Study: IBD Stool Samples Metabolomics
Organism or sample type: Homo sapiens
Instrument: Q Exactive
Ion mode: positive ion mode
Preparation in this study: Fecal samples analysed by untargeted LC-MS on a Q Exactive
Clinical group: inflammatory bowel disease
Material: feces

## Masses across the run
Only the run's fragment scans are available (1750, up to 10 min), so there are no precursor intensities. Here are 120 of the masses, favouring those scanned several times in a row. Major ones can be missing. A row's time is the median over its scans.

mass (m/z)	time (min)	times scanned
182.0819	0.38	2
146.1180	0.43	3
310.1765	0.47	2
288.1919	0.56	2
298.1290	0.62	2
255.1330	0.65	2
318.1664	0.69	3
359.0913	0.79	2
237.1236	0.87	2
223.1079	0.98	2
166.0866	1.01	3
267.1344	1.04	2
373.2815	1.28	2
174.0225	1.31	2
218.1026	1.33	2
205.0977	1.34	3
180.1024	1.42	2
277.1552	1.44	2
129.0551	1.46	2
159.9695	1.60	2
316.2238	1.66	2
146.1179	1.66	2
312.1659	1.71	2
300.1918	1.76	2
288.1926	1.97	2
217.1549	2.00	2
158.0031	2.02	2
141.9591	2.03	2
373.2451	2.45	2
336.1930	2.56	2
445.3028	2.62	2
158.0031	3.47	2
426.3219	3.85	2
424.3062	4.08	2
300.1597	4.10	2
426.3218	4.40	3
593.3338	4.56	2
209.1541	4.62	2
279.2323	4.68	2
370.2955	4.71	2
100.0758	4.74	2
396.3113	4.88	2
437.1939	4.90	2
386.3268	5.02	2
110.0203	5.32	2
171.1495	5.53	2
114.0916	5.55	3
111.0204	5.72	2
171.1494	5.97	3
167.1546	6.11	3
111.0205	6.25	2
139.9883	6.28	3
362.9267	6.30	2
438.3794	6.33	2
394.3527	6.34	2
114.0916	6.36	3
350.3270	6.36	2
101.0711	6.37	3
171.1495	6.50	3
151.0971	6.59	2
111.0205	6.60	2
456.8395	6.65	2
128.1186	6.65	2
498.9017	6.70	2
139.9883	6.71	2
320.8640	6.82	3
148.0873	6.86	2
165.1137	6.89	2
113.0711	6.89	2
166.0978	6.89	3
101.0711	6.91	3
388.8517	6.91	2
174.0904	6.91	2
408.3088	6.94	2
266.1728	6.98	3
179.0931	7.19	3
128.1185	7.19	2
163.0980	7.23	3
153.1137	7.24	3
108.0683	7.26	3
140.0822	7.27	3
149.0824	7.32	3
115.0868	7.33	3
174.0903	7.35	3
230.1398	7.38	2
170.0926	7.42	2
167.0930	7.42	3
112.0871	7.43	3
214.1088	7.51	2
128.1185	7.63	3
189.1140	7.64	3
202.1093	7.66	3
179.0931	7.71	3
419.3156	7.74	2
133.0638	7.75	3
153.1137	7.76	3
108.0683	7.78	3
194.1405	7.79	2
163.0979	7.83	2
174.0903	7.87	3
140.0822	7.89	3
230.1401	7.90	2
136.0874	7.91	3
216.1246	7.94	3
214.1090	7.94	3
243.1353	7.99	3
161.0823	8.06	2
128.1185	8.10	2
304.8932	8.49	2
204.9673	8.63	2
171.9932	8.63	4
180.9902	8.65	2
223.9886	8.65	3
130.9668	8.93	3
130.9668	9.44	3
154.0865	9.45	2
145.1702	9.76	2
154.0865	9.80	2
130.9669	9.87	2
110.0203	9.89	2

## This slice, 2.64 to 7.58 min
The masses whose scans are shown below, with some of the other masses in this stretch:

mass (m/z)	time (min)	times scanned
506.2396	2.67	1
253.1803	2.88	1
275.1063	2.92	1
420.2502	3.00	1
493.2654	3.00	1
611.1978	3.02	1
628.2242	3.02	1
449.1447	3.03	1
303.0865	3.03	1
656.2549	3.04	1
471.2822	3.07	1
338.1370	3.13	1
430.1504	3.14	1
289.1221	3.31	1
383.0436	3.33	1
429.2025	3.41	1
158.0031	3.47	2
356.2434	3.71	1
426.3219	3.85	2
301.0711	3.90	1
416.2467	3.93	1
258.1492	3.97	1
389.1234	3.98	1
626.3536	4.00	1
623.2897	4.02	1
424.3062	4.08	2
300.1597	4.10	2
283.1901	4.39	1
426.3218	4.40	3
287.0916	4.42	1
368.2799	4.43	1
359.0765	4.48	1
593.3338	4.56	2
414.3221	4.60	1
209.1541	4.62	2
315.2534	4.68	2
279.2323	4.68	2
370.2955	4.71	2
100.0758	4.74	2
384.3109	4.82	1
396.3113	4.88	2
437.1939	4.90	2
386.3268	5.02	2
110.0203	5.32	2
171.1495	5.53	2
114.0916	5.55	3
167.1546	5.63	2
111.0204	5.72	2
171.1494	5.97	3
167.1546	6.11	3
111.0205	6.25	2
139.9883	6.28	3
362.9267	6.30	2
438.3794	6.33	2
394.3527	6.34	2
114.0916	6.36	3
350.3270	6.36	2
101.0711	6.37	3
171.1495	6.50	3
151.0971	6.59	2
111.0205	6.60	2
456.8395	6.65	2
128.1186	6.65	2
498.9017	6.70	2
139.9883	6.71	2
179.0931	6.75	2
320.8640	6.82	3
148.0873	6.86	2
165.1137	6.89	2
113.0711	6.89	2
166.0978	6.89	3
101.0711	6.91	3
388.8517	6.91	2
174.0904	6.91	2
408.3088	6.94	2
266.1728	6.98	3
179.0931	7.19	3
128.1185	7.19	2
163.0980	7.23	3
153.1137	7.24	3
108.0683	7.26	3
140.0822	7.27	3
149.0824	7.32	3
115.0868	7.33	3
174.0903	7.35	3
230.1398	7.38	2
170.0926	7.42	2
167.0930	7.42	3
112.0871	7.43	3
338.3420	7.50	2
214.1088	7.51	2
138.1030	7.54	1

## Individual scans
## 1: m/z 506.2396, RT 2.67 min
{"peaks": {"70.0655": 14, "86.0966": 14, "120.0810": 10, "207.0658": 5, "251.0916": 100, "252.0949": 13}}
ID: Ion formula probably C26H36NO9+. Estimated probability 0.53.
Peak assignments:
  70.0655 C4H8N+
  86.0966 C5H12N+
  120.0810 C8H10N+
  207.0658 C11H11O4+
  251.0916 C13H15O5+

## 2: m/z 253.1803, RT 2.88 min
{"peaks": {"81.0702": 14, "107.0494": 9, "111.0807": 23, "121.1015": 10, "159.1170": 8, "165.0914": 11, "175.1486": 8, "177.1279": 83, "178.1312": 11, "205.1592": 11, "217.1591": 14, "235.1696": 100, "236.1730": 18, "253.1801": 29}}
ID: C15H25O3+; most likely C15H24O3 as [M+H]+. No structure assigned. Estimated probability 0.98.
Peak assignments:
  81.0702 C6H9+
  107.0494 C7H7O+
  111.0807 C7H11O+
  121.1015 C9H13+
  159.1170 C12H15+
  165.0914 C10H13O2+ (C5H12O lost)
  175.1486 C13H19+ (C2H6O3 lost)
  177.1279 C12H17O+ (C3H8O2 lost)
  205.1592 C14H21O+ (CH4O2 lost)
  217.1591 C15H21O+ (2 H2O lost)
  235.1696 C15H23O2+ (H2O lost)
  253.1801 precursor

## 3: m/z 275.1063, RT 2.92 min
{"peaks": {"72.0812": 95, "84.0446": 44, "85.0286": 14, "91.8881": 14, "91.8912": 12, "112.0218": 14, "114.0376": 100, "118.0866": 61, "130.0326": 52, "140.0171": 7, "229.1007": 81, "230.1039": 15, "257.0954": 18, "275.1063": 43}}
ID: C11H19N2O4S+; most likely C11H18N2O4S as [M+H]+. No structure assigned. Estimated probability 0.84. Likely class: Carboxylic acids and derivatives.
Peak assignments:
  72.0812 C4H10N+
  84.0446 C4H6NO+
  85.0286 C4H5O2+
  112.0218 C5H6NS+
  114.0376 C5H8NS+
  118.0866 C5H12NO2+
  130.0326 C5H8NOS+
  140.0171 C6H6NOS+
  229.1007 C10H17N2O2S+ (CH2O2 lost)
  257.0954 C11H17N2O3S+ (H2O lost)
  275.1063 precursor

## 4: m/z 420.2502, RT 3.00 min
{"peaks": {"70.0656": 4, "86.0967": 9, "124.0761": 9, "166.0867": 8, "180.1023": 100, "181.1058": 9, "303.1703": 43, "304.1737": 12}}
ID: Small ions: 124.0761 C7H10NO+, 86.0967 C5H12N+. Ranked ion formulas (unconfirmed): C22H34N3O5+, score 0.35.

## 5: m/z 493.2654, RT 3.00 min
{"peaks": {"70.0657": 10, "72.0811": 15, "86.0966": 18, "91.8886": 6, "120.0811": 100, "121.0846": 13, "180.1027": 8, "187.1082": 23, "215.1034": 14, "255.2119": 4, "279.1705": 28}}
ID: C24H37N4O7+; most likely C24H36N4O7 as [M+H]+. No structure assigned. Estimated probability 0.97. Likely class: Polypeptides.
Peak assignments:
  70.0657 C4H8N+
  72.0811 C4H10N+
  86.0966 C5H12N+
  120.0811 C8H10N+
  180.1027 C10H14NO2+
  187.1082 C8H15N2O3+
  215.1034 C9H15N2O4+
  255.2119 C19H27+
  279.1705 C15H23N2O3+

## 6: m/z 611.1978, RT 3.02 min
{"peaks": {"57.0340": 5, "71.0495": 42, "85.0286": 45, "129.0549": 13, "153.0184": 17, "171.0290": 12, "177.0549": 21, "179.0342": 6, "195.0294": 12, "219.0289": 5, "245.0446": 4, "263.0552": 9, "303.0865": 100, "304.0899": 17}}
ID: Putatively Hesperidin (C28H34O15, [M+H]+): C1(=O)CC(c2ccc(OC)c(O)c2)Oc2cc(OC3OC(COC4OC(C)C(O)C(O)C4O)C(O)C(O)C3O)cc(O)c21 The isomer Neohesperidin (COc1ccc(C2CC(=O)c3c(O)cc(OC4OC(CO)C(O)C(O)C4OC4OC(C)C(O)C(O)C4O)cc3O2)cc1O) fits about as well. Compound class: Phenylpropanoids and polyketides / Flavonoids.
Peak assignments:
  57.0340 C3H5O+
  71.0495 C4H7O+
  85.0286 C4H5O2+
  129.0549 C6H9O3+
  153.0184 C7H5O4+
  171.0290 C7H7O5+
  177.0549 C10H9O3+
  179.0342 C9H7O4+
  195.0294 C9H7O5+
  219.0289 C11H7O5+
  245.0446 C13H9O5+
  263.0552 C13H11O6+
  303.0865 C16H15O6+

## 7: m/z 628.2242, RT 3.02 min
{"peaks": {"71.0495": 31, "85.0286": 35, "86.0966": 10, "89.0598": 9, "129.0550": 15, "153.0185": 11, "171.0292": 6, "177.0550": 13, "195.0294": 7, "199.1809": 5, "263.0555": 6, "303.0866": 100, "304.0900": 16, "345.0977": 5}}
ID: Elutes with scan 6, and the two masses fit one molecule, C28H34O15, as [M+H]+ there and [M+NH4]+ here. That would make the ion C28H38NO15+.
Peak assignments:
  71.0495 C4H7O+
  85.0286 C4H5O2+
  89.0598 C4H9O2+
  129.0550 C6H9O3+
  153.0185 C7H5O4+
  171.0292 C7H7O5+
  177.0550 C10H9O3+
  195.0294 C9H7O5+
  263.0555 C13H11O6+
  303.0866 C16H15O6+
  345.0977 C18H17O7+

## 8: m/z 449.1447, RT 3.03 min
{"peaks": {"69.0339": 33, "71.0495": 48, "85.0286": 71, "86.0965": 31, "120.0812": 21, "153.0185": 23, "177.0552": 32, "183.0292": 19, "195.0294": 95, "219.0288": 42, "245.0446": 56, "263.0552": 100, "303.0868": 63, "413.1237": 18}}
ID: Losses from the precursor: 2 H2O to 413.1237, C6H10O4 to 303.0868. Small ions: 120.0812 C8H10N+, 86.0965 C5H12N+, 85.0286 C4H5O2+, 71.0495 C4H7O+, 69.0339 C4H5O+. Possible markers: 120.0812 (phenylalanine immonium), 86.0965 (leucine or isoleucine immonium).

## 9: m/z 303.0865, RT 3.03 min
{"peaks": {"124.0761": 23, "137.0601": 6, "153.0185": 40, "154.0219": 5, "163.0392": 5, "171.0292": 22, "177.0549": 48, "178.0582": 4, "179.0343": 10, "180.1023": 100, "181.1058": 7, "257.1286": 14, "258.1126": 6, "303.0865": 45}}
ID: Small ions: 124.0761 C7H10NO+. Ranked ion formulas (unconfirmed): C8H21N2O6P2+, score 0.09.

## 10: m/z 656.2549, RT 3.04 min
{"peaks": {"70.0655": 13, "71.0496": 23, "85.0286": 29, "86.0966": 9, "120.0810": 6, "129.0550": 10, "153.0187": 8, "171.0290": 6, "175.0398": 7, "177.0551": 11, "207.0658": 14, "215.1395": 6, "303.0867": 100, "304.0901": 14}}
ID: C30H42NO15+; most likely C30H38O15 as [M+NH4]+. No structure assigned. Estimated probability 0.77.
Peak assignments:
  71.0496 C4H7O+
  85.0286 C4H5O2+
  129.0550 C6H9O3+
  153.0187 C7H5O4+
  171.0290 C7H7O5+
  175.0398 C10H7O3+
  177.0551 C10H9O3+
  207.0658 C11H11O4+
  303.0867 C16H15O6+

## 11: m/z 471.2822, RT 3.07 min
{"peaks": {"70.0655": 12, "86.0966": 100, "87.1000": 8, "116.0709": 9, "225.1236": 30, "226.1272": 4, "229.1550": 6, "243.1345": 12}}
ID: The ion is C22H39N4O7+. Estimated probability 0.99.
Peak assignments:
  70.0655 C4H8N+
  86.0966 C5H12N+
  116.0709 C5H10NO2+
  225.1236 C11H17N2O3+
  229.1550 C11H21N2O3+
  243.1345 C11H19N2O4+

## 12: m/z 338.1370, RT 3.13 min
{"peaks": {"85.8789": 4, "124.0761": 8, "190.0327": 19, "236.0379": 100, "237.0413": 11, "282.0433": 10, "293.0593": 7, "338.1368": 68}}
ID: C18H21NNaO4+; most likely C18H21NO4 as [M+Na]+. No structure assigned. Some main peaks are unassigned, so the spectrum may be mixed.

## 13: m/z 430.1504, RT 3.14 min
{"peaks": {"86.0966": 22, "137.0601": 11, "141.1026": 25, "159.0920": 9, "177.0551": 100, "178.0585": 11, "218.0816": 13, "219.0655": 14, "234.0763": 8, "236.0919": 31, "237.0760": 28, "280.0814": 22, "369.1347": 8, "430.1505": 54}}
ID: Ion formula probably C22H24NO8+. Estimated probability 0.78.
Peak assignments:
  86.0966 C5H12N+
  137.0601 C8H9O2+
  177.0551 C10H9O3+
  218.0816 C12H12NO3+
  219.0655 C12H11O4+
  234.0763 C12H12NO4+
  236.0919 C12H14NO4+
  237.0760 C12H13O5+
  280.0814 C13H14NO6+
  369.1347 C21H21O6+ (CH3NO2 lost)
  430.1505 precursor

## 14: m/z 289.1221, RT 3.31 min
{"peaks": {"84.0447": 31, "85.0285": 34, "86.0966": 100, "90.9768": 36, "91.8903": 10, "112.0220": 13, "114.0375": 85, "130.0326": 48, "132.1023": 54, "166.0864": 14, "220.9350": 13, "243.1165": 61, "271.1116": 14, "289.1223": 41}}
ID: C12H21N2O4S+; most likely C12H20N2O4S as [M+H]+. No structure assigned. Estimated probability 0.76.
Peak assignments:
  84.0447 C4H6NO+
  85.0285 C4H5O2+
  86.0966 C5H12N+
  112.0220 C5H6NS+
  114.0375 C5H8NS+
  130.0326 C5H8NOS+
  132.1023 C6H14NO2+
  166.0864 C9H12NO2+
  243.1165 C11H19N2O2S+ (CH2O2 lost)
  271.1116 C12H19N2O3S+ (H2O lost)
  289.1223 precursor

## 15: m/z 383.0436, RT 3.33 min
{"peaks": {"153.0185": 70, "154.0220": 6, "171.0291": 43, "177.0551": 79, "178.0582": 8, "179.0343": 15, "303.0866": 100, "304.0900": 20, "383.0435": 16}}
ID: C16H15O9S+; most likely C16H14O9S as [M+H]+. No structure assigned. Estimated probability 0.99.
Peak assignments:
  153.0185 C7H5O4+
  171.0291 C7H7O5+
  177.0551 C10H9O3+
  179.0343 C9H7O4+
  303.0866 C16H15O6+ (SO3 lost)
  383.0435 precursor
Ranked candidates for C16H14O9S [M+H]+:
  8% hesperetin 3'-O-sulfate, COc1ccc(C2CC(=O)c3c(O)cc(O)cc3O2)cc1OS(=O)(=O)O
  3% Hesperetin 5-sulfate, COc1ccc(C2CC(=O)c3c(cc(O)cc3OS(=O)(=O)O)O2)cc1O
  3% COc1ccc(C=CC(=O)c2c(O)cc(O)cc2O)cc1OS(=O)(=O)O
  86% something else

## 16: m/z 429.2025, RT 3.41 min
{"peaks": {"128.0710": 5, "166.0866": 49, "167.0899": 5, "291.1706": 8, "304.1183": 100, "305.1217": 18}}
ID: Small ions: 128.0710 C6H10NO2+. Ranked ion formulas (unconfirmed): C23H29N2O6+, score 0.34.

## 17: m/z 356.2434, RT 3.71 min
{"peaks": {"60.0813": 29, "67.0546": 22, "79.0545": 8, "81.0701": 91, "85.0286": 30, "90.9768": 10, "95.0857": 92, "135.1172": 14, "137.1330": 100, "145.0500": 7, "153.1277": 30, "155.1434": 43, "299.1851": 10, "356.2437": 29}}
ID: Ion formula probably C19H34NO5+. Estimated probability 0.76.
Peak assignments:
  60.0813 C3H10N+
  67.0546 C5H7+
  79.0545 C6H7+
  81.0701 C6H9+
  85.0286 C4H5O2+
  95.0857 C7H11+
  135.1172 C10H15+
  137.1330 C10H17+
  145.0500 C6H9O4+
  153.1277 C10H17O+
  155.1434 C10H19O+
  299.1851 C16H27O5+ (C3H7N lost)
  356.2437 precursor

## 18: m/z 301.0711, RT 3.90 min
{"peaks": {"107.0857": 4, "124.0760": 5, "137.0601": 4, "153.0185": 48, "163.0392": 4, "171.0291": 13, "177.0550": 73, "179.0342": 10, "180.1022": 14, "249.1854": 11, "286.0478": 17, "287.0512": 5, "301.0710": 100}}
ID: The ion is C16H13O6+. Estimated probability 0.98.
Peak assignments:
  137.0601 C8H9O2+
  153.0185 C7H5O4+
  163.0392 C9H7O3+
  171.0291 C7H7O5+
  177.0550 C10H9O3+
  179.0342 C9H7O4+
  286.0478 C15H10O6+•
  301.0710 precursor

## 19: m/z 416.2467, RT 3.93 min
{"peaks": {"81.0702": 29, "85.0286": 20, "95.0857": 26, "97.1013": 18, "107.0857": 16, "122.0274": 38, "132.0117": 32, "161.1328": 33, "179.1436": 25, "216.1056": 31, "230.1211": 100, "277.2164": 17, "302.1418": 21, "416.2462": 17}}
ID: Ion formula probably C21H38NO5S+. Estimated probability 0.69.
Peak assignments:
  81.0702 C6H9+
  85.0286 C4H5O2+
  95.0857 C7H11+
  97.1013 C7H13+
  107.0857 C8H11+
  122.0274 C3H8NO2S+
  132.0117 C4H6NO2S+
  161.1328 C12H17+
  179.1436 C12H19O+
  216.1056 C10H18NO2S+
  230.1211 C11H20NO2S+
  277.2164 C18H29O2+
  302.1418 C14H24NO4S+
  416.2462 precursor

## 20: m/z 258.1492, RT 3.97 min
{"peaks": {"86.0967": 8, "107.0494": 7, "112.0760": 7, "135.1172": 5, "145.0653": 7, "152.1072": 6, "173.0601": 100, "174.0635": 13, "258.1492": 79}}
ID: The ion is C16H20NO2+. Estimated probability 1.00. Likely class: Piperidines.
Peak assignments:
  86.0967 C5H12N+
  107.0494 C7H7O+
  112.0760 C6H10NO+
  135.1172 C10H15+
  145.0653 C10H9O+
  152.1072 C9H14NO+
  173.0601 C11H9O2+ (C5H11N lost)
  258.1492 precursor

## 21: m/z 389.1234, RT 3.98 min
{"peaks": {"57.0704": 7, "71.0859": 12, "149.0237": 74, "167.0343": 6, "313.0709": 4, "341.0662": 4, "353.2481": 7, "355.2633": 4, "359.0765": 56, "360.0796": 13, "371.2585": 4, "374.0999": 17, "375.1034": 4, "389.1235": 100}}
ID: C20H21O8+; most likely C20H20O8 as [M+H]+. No structure assigned. Estimated probability 0.98. Likely class: Flavonoids.
Peak assignments:
  57.0704 C4H9+
  71.0859 C5H11+
  149.0237 C8H5O3+
  167.0343 C8H7O4+
  313.0709 C17H13O6+ (C3H8O2 lost)
  341.0662 C18H13O7+
  359.0765 C18H15O8+ (C2H6 lost)
  374.0999 C19H18O8+•
  389.1235 precursor

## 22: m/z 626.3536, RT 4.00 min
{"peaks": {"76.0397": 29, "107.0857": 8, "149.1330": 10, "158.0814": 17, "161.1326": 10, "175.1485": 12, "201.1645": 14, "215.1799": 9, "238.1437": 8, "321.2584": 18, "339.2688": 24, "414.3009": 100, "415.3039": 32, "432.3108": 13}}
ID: C32H52NO11+; most likely C32H51NO11 as [M+H]+. No structure assigned. Estimated probability 0.95. Likely class: Steroids and steroid derivatives.
Peak assignments:
  76.0397 C2H6NO2+
  107.0857 C8H11+
  149.1330 C11H17+
  158.0814 C7H12NO3+
  161.1326 C12H17+
  175.1485 C13H19+
  201.1645 C15H21+
  215.1799 C16H23+
  238.1437 C13H20NO3+
  321.2584 C24H33+
  339.2688 C24H35O+
  414.3009 C26H40NO3+
  432.3108 C26H42NO4+
Ranked candidates for C32H51NO11 [M+H]+:
  17% Glycochenodeoxycholic acid 3-glucuronide, CC(CCC(=O)NCC(=O)O)C1CCC2C3C(O)CC4CC(OC5OC(C(=O)O)C(O)C(O)C5O)CCC4(C)C3CCC12C
  12% CC(CCC(=O)NCC(=O)O)C1CCC2C3CCC4CC(OC5OC(C(=O)O)C(O)C(O)C5O)CCC4(C)C3CC(O)C12C (in silico)
  71% something else

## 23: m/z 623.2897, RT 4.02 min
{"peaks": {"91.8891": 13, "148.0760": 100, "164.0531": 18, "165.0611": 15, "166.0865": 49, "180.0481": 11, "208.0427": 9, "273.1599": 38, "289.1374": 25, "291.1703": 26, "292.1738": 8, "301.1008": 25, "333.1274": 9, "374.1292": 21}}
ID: Ion formula probably C33H43N4O6S+. Estimated probability 0.66.
Peak assignments:
  148.0760 C9H10NO+
  164.0531 C9H10NS+
  165.0611 C9H11NS+•
  166.0865 C9H12NO2+
  180.0481 C9H10NOS+
  208.0427 C10H10NO2S+
  273.1599 C16H21N2O2+
  289.1374 C16H21N2OS+
  291.1703 C16H23N2O3+
  374.1292 C19H22N2O4S+•

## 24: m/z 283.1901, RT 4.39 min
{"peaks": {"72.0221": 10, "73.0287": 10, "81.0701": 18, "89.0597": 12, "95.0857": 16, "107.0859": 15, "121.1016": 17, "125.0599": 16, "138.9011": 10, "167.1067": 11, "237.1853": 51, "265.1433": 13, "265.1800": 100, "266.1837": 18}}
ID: C16H27O4+; most likely C16H26O4 as [M+H]+. No structure assigned. Estimated probability 0.94.
Peak assignments:
  73.0287 C3H5O2+
  81.0701 C6H9+
  95.0857 C7H11+
  107.0859 C8H11+
  121.1016 C9H13+
  125.0599 C7H9O2+
  167.1067 C10H15O2+
  237.1853 C15H25O2+ (CH2O2 lost)
  265.1800 C16H25O3+ (H2O lost)

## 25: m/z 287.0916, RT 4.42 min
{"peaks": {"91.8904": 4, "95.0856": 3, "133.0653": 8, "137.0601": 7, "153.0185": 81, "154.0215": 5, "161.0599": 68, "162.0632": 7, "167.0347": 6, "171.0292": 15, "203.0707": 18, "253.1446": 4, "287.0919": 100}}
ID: C16H14O5, [M+H]+: isosakuranetin or an isomer (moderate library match). COc1ccc(C2CC(=O)c3c(O)cc(O)cc3O2)cc1.
Peak assignments:
  133.0653 C9H9O+
  137.0601 C8H9O2+
  153.0185 C7H5O4+
  161.0599 C10H9O2+
  171.0292 C7H7O5+
  203.0707 C12H11O3+ (C4H4O2 lost)
  287.0919 precursor

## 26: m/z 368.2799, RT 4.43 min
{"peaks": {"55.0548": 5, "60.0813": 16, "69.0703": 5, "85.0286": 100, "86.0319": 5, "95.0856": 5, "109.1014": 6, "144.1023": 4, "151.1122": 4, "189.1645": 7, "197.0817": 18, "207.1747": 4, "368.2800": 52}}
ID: The ion is C21H38NO4+. Estimated probability 1.00. Likely class: Fatty Acyls.
Peak assignments:
  55.0548 C4H7+
  60.0813 C3H10N+
  69.0703 C5H9+
  85.0286 C4H5O2+
  95.0856 C7H11+
  109.1014 C8H13+
  144.1023 C7H14NO2+
  151.1122 C10H15O+
  189.1645 C14H21+
  197.0817 C10H13O4+
  207.1747 C14H23O+
  368.2800 precursor

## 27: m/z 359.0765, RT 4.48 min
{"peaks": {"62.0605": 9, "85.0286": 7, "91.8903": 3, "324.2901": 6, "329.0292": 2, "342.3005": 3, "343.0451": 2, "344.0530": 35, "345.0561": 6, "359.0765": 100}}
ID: Ion formula probably C18H15O8+. Estimated probability 0.65.
Peak assignments:
  85.0286 C4H5O2+
  329.0292 C16H9O8+ (C2H6 lost)
  343.0451 C17H11O8+ (CH4 lost)
  344.0530 C17H12O8+•
  359.0765 precursor

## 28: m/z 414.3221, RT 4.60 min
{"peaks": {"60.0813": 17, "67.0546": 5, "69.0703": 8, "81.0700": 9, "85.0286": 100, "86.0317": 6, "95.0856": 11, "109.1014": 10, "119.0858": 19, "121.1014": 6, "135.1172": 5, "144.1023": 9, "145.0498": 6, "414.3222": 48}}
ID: Fragments are those of a acylcarnitine. Mass fits CAR 16:1;O, C23H43NO5, as [M+H]+.
Peak assignments:
  60.0813 C3H10N+
  67.0546 C5H7+
  69.0703 C5H9+
  81.0700 C6H9+
  85.0286 C4H5O2+
  95.0856 C7H11+
  109.1014 C8H13+
  119.0858 C9H11+
  121.1014 C9H13+
  135.1172 C10H15+
  144.1023 C7H14NO2+
  145.0498 C6H9O4+
  414.3222 precursor

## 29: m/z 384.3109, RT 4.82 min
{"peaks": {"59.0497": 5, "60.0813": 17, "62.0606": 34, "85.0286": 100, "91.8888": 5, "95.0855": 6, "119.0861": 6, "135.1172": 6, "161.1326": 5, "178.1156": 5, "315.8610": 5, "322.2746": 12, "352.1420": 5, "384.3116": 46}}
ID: The ion is C22H42NO4+. Estimated probability 0.92.
Peak assignments:
  59.0497 C3H7O+
  60.0813 C3H10N+
  62.0606 C2H8NO+
  85.0286 C4H5O2+
  95.0855 C7H11+
  119.0861 C9H11+
  135.1172 C10H15+
  161.1326 C12H17+
  322.2746 C20H36NO2+ (C2H6O2 lost)
  384.3116 precursor

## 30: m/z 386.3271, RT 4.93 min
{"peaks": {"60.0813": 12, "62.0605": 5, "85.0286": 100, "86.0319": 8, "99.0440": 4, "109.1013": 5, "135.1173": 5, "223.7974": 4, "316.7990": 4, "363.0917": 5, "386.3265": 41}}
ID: The ion is C22H44NO4+. Estimated probability 1.00. Likely class: Fatty Acyls.
Peak assignments:
  60.0813 C3H10N+
  62.0605 C2H8NO+
  85.0286 C4H5O2+
  99.0440 C5H7O2+
  109.1013 C8H13+
  135.1173 C10H15+
  386.3265 precursor

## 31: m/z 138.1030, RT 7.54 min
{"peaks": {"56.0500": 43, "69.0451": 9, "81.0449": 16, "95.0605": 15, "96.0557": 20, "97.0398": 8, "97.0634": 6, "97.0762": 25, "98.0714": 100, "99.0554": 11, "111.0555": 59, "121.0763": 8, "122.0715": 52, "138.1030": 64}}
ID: The ion is C7H12N3+. Estimated probability 0.96.
Peak assignments:
  56.0500 C3H6N+ (C4H6N2 lost)
  69.0451 C3H5N2+ (C4H7N lost)
  81.0449 C4H5N2+ (C3H7N lost)
  95.0605 C5H7N2+ (C2H5N lost)
  96.0557 C4H6N3+ (C3H6 lost)
  97.0762 C5H9N2+ (C2H3N lost)
  98.0714 C4H8N3+ (C3H4 lost)
  121.0763 C7H9N2+ (NH3 lost)
  122.0715 C6H8N3+ (CH4 lost)
  138.1030 precursor

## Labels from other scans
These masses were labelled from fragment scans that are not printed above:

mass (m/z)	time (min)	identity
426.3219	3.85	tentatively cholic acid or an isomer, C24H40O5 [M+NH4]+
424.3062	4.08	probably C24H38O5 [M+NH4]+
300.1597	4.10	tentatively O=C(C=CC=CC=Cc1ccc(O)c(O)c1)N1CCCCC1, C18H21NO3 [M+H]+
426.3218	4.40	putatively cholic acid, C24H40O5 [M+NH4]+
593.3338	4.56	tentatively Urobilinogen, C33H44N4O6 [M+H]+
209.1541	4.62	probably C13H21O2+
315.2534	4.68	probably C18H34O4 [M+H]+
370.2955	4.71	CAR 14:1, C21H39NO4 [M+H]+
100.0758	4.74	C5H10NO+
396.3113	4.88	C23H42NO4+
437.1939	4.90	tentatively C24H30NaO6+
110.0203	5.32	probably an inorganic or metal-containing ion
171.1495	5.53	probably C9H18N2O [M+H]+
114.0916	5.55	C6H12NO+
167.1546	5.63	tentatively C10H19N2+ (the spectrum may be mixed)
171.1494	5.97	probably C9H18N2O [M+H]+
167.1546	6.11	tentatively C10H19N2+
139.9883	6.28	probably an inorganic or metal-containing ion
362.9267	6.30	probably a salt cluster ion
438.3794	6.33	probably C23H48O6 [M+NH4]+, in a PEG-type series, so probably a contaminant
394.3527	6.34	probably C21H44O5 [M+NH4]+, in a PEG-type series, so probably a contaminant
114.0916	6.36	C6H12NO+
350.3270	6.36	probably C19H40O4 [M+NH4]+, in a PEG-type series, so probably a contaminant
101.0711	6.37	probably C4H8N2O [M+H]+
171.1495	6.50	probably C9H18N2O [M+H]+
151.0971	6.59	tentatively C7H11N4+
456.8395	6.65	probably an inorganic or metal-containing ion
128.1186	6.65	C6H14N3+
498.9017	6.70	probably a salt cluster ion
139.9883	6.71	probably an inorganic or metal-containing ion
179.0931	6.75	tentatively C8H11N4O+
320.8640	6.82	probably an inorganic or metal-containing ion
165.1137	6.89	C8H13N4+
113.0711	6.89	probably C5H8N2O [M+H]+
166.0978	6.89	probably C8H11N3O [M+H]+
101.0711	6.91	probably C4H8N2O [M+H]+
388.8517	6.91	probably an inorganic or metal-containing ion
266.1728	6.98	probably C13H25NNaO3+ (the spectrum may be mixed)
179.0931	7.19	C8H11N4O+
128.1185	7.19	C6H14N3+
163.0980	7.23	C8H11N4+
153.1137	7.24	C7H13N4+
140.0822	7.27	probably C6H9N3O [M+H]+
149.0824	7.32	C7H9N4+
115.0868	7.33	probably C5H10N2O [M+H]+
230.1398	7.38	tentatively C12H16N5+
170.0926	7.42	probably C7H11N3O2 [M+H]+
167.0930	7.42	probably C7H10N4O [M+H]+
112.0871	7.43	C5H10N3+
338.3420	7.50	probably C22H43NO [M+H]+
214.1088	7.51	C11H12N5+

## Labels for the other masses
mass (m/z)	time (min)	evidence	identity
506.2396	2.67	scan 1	tentatively C26H36NO9+
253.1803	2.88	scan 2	probably C15H24O3 [M+H]+
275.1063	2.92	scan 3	probably C11H18N2O4S [M+H]+
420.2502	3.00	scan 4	unlabelled
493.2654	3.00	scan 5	probably C24H36N4O7 [M+H]+
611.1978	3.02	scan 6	putatively Hesperidin or an isomer, C28H34O15 [M+H]+
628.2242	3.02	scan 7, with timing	probably [M+NH4]+ of the molecule that gives 611.1978 (putatively Hesperidin or an isomer)
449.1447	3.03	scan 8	unlabelled
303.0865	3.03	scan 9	unlabelled
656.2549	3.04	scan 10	probably C30H38O15 [M+NH4]+
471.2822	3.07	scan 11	C22H39N4O7+
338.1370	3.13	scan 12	probably C18H21NO4 [M+Na]+ (the spectrum may be mixed)
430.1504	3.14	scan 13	tentatively C22H24NO8+
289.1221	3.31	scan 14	probably C12H20N2O4S [M+H]+
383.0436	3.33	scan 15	probably C16H14O9S [M+H]+
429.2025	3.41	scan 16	unlabelled
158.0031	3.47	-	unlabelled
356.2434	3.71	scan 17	tentatively C19H34NO5+
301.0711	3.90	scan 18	C16H13O6+
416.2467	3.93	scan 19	tentatively C21H38NO5S+
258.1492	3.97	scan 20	C16H20NO2+
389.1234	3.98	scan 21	probably C20H20O8 [M+H]+
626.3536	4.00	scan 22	probably C32H51NO11 [M+H]+
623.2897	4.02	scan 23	tentatively C33H43N4O6S+
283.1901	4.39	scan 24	probably C16H26O4 [M+H]+
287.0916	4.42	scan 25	tentatively isosakuranetin or an isomer, C16H14O5 [M+H]+
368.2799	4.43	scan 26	C21H38NO4+
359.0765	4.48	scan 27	tentatively C18H15O8+
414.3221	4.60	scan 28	CAR 16:1;O, C23H43NO5 [M+H]+
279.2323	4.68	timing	probably [M+H-2H2O]+ of the molecule that gives 315.2534 (C18H34O4)
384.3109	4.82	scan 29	C22H42NO4+
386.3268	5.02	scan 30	C22H44NO4+
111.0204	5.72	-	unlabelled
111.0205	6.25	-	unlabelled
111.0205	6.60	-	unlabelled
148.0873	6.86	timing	probably [M+H-H2O]+ of the molecule that gives 166.0978 (C8H11N3O)
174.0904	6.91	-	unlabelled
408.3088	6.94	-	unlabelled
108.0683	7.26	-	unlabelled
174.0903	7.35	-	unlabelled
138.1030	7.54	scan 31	C7H12N3+

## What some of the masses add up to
- At 3.02 min, 2 masses probably come from one molecule, putatively Hesperidin or an isomer (C28H34O15): 611.1978 [M+H]+ and 628.2242 [M+NH4]+.
- At 4.68 min, 2 masses probably come from one molecule, C18H34O4: 315.2534 [M+H]+ and 279.2323 [M+H-2H2O]+.
- At 6.89 min, 2 masses probably come from one molecule, C8H11N3O: 166.0978 [M+H]+ and 148.0873 [M+H-H2O]+.